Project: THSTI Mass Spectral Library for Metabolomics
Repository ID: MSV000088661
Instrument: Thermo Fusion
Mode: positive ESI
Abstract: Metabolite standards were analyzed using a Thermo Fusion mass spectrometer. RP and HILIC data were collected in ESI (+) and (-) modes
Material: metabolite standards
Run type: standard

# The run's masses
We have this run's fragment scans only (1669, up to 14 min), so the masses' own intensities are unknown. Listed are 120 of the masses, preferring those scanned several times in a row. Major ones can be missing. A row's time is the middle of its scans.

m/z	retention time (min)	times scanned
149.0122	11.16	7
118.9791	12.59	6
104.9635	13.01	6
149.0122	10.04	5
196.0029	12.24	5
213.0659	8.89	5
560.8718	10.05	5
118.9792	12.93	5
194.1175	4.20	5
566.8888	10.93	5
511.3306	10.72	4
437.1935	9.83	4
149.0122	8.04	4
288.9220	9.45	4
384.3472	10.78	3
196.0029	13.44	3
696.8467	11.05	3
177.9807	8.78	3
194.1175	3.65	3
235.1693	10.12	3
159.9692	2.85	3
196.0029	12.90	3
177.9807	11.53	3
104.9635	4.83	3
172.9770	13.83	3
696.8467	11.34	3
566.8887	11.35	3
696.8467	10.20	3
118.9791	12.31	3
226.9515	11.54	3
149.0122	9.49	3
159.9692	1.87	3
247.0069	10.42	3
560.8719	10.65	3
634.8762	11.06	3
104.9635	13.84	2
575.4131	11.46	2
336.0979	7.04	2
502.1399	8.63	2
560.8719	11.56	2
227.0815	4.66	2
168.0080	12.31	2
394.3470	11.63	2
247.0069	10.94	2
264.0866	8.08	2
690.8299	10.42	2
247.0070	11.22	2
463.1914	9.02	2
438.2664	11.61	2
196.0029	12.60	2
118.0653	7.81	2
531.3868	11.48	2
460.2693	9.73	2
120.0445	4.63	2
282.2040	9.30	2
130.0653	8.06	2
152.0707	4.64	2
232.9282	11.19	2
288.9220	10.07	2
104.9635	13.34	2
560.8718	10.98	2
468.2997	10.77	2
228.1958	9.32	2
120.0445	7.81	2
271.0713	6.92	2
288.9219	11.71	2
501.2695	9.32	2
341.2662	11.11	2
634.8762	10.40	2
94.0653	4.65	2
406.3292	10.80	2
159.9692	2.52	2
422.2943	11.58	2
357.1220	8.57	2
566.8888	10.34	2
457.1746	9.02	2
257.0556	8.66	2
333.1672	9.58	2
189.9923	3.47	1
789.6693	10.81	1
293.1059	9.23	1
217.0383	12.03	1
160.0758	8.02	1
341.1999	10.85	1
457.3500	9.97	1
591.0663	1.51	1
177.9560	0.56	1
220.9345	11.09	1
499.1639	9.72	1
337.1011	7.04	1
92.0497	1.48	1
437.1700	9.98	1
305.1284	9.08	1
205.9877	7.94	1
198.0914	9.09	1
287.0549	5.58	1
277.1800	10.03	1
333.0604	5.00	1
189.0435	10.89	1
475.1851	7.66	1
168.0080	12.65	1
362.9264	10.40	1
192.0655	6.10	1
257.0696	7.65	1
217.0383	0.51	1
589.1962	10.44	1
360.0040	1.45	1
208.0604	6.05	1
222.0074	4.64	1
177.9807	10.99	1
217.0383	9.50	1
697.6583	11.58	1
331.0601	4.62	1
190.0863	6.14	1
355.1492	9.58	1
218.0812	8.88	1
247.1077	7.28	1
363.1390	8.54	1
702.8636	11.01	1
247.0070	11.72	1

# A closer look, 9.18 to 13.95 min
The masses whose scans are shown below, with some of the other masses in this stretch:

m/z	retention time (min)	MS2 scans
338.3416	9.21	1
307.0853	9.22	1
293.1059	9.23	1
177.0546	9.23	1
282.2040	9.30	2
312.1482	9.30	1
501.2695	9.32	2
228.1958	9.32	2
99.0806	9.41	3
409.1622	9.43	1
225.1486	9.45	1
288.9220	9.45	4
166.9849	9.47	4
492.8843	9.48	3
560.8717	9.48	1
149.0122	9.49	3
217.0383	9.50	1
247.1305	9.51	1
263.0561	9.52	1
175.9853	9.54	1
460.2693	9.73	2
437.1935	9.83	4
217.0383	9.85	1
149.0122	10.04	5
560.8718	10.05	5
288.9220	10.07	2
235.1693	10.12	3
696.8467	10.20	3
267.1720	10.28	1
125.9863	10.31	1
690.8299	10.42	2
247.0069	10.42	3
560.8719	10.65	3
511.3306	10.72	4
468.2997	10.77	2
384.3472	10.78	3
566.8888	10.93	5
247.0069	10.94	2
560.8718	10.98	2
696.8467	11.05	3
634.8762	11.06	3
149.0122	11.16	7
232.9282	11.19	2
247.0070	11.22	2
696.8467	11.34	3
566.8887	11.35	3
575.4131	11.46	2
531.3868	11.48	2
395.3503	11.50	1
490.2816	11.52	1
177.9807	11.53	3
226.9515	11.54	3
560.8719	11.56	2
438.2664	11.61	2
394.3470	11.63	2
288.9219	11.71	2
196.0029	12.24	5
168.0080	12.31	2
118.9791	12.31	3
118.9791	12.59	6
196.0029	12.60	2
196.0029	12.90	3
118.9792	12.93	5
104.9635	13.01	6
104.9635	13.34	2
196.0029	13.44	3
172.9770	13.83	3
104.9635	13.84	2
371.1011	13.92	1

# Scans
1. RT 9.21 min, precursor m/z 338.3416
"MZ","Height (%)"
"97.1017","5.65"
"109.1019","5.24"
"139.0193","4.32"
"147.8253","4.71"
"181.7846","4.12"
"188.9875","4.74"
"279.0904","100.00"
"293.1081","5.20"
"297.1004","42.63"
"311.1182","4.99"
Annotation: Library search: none. Formula: undetermined. By mass alone: 109.1019 C8H13+, 97.1017 C7H13+.

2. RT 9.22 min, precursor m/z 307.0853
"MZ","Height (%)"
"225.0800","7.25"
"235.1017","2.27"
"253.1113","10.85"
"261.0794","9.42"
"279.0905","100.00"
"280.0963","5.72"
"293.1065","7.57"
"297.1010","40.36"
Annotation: Reads as metal adduct ion.

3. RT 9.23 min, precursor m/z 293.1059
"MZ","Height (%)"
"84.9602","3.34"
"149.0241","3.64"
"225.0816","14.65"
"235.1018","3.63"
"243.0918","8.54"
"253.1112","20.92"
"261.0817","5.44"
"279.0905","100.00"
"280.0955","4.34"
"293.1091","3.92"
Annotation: Reads as metal adduct ion.

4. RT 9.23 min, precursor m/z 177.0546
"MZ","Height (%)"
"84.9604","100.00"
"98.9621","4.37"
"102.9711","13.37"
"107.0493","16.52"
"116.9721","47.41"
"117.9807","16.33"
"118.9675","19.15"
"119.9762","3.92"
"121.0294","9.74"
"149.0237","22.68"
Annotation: Tentative composition C10H9O3+. Much of the strong signal is not assigned to this ion.

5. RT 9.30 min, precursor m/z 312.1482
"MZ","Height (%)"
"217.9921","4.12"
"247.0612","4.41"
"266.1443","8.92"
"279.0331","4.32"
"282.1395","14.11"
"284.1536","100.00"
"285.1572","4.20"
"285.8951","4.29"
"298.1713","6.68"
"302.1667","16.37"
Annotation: Reads as calcium adduct ion (CaC14H26NO4+).

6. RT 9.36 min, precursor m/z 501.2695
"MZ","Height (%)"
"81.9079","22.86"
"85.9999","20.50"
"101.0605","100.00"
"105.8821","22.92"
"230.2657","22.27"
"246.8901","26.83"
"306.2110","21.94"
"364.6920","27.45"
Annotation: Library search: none. Tentative formulas, best first: C25H41O10+ 0.15. By mass alone: 101.0605 C5H9O2+.

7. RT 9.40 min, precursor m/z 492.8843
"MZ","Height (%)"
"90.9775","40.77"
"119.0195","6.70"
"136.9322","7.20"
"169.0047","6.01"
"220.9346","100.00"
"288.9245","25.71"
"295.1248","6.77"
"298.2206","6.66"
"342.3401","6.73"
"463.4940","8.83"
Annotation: Reads as inorganic or metal-containing ion.

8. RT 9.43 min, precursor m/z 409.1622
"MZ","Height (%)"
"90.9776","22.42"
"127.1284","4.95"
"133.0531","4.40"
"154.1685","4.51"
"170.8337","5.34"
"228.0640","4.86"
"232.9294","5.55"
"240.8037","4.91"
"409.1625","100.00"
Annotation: Tentative composition C22H26NaO6+. A better scan would help confirm this.

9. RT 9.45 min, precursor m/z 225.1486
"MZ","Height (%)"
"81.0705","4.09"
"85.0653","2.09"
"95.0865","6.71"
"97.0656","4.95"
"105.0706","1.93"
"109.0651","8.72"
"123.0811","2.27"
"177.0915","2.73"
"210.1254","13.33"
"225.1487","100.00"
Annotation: Ion C13H21O3+, likely [M+H]+ of C13H20O3; structure open.
Peak formulas, by exact mass: m/z 81.0705 C6H9+; m/z 85.0653 C5H9O+; m/z 95.0865 C7H11+; m/z 97.0656 C6H9O+; m/z 105.0706 C8H9+; m/z 109.0651 C7H9O+; m/z 123.0811 C8H11O+; m/z 177.0915 C11H13O2+; m/z 225.1487 precursor

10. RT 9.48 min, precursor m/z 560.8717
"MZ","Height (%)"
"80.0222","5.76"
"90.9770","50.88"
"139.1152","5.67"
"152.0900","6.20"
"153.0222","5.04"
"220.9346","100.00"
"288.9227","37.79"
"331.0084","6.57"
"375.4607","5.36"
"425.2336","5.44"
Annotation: Reads as inorganic or metal-containing ion.

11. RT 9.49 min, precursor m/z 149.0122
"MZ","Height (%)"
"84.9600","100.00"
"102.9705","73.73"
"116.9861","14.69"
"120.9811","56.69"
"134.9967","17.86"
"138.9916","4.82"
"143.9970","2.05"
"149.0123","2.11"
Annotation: Reads as inorganic or metal-containing ion.

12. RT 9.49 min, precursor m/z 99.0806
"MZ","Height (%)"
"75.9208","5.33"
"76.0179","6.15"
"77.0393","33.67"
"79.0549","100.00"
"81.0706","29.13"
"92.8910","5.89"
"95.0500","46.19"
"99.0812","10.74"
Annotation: Ion C6H11O+, likely [M+H]+ of C6H10O; structure open.

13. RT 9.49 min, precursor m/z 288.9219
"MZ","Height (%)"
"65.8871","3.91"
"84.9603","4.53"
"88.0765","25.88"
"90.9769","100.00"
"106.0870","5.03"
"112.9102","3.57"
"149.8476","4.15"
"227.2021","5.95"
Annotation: Reads as inorganic or metal-containing ion.

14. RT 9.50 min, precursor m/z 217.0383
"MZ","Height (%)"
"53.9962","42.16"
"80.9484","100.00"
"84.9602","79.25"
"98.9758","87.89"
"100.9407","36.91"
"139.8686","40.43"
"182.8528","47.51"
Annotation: Reads as inorganic or metal-containing ion.

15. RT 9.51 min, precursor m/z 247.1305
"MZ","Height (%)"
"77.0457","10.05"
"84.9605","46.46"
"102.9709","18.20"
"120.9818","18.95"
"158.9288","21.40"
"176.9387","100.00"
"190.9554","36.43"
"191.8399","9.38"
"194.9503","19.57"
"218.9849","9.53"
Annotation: Elutes with scan 9, and together they fit one molecule, C13H20O3, as [M+H]+ there and [M+Na]+ here. So this ion is probably C13H20NaO3+.

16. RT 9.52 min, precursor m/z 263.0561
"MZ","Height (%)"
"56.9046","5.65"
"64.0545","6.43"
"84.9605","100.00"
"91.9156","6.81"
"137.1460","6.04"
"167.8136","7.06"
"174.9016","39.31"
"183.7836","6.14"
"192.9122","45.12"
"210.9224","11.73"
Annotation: Reads as inorganic or metal-containing ion.

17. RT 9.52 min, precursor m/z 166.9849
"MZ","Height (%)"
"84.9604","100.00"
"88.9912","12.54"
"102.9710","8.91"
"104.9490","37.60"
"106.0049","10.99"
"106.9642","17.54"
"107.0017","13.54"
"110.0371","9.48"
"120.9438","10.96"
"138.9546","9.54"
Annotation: Reads as inorganic or metal-containing ion.

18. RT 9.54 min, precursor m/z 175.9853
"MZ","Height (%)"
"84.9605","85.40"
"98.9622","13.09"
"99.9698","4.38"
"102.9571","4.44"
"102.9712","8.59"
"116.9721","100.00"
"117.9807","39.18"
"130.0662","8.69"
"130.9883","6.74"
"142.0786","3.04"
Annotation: Reads as inorganic or metal-containing ion.

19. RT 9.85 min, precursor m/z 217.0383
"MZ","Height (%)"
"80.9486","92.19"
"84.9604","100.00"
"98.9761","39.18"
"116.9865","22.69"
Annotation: Reads as inorganic or metal-containing ion.

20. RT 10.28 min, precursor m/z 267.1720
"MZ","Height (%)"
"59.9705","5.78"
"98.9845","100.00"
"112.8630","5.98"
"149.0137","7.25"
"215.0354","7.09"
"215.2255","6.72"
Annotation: Ion C12H28O4P+, likely [M+H]+ of C12H27O4P; structure open. Class: Organic phosphoric acids and derivatives.
Peak formulas, by exact mass: m/z 98.9845 H4O4P+
Possible structures for C12H27O4P [M+H]+ (probability): Tributyl phosphate, CCCCOP(=O)(OCCCC)OCCCC 0.34; Triisobutyl phosphate, CC(C)COP(=O)(OCC(C)C)OCC(C)C 0.05; other 0.61

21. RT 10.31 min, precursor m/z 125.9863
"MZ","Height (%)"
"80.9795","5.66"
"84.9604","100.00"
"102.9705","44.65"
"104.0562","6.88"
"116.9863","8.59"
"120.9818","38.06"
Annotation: Reads as calcium adduct ion (CaC3H4NO2+).

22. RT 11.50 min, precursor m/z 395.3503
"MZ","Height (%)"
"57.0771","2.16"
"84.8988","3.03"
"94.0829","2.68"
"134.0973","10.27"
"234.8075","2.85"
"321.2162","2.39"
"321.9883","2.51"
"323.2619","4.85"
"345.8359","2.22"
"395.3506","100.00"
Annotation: The ion is C28H44N+. The selected precursor is its M+1 isotope peak.

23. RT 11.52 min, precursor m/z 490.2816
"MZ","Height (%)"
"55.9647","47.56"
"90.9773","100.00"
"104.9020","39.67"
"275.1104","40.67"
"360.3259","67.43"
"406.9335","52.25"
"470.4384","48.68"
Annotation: Tentative composition C28H36N5O3+. Much of the strong signal is not assigned to this ion.

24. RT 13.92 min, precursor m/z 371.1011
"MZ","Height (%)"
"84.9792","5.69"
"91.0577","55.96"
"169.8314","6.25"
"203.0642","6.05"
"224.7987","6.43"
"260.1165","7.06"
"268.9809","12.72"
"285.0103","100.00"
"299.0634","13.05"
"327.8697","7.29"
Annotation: Reads as siloxane background ion.

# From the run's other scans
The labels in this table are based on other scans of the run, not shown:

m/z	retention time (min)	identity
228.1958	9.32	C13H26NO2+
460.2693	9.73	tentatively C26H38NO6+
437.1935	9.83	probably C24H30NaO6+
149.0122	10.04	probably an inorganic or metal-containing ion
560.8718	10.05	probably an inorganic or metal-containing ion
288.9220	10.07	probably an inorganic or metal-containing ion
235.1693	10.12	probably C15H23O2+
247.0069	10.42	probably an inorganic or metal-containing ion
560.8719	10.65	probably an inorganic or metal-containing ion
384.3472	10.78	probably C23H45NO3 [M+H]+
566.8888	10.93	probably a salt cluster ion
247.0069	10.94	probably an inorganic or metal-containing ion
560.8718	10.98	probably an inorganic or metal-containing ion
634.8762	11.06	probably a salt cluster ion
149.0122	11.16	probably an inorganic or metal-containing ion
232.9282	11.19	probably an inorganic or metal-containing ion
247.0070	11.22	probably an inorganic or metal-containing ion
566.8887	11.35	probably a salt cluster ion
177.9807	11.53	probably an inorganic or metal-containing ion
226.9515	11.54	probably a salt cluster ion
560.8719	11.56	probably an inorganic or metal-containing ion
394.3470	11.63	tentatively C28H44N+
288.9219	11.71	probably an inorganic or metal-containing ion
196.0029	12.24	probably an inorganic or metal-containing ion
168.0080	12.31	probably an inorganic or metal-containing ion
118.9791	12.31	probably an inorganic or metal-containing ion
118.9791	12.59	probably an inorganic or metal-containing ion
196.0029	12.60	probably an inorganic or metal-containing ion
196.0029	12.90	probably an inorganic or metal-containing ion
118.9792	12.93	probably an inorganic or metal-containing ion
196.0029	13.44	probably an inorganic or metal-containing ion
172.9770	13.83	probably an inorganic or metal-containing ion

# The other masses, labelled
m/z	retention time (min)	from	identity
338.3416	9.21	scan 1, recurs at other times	unassigned (perhaps background, or a peak's tail)
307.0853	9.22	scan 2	probably a metal adduct ion
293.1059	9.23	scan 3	probably a metal adduct ion
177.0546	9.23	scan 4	tentatively C10H9O3+ (the spectrum may be mixed)
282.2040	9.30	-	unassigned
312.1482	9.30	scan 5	probably a calcium adduct ion
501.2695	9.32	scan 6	unassigned
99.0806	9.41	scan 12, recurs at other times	probably C6H10O [M+H]+ (perhaps background, or a peak's tail)
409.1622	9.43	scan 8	tentatively C22H26NaO6+
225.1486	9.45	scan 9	probably C13H20O3 [M+H]+
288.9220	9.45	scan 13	probably an inorganic or metal-containing ion
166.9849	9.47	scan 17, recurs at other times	probably an inorganic or metal-containing ion (perhaps background, or a peak's tail)
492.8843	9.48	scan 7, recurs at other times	probably an inorganic or metal-containing ion (perhaps background, or a peak's tail)
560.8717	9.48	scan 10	probably an inorganic or metal-containing ion
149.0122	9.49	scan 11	probably an inorganic or metal-containing ion
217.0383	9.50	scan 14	probably an inorganic or metal-containing ion
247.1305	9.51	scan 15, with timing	probably [M+Na]+ of the molecule that gives 225.1486 (C13H20O3)
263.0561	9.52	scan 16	probably an inorganic or metal-containing ion
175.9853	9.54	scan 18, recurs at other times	probably an inorganic or metal-containing ion (perhaps background, or a peak's tail)
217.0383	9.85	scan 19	probably an inorganic or metal-containing ion
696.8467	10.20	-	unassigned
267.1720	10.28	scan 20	probably C12H27O4P [M+H]+
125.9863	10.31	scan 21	probably a calcium adduct ion
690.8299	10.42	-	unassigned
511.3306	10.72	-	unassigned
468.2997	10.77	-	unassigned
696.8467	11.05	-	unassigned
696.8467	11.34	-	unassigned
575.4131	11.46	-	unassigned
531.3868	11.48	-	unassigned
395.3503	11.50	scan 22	perhaps an isotope peak of C28H44N+
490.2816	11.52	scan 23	tentatively C28H36N5O3+ (the spectrum may be mixed)
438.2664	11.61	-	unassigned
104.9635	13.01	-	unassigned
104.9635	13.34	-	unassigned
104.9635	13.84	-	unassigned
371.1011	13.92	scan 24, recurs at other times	probably a siloxane background ion (perhaps background, or a peak's tail)

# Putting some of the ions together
- At 9.45 min, 2 masses probably come from one molecule, C13H20O3: 225.1486 [M+H]+ and 247.1305 [M+Na]+.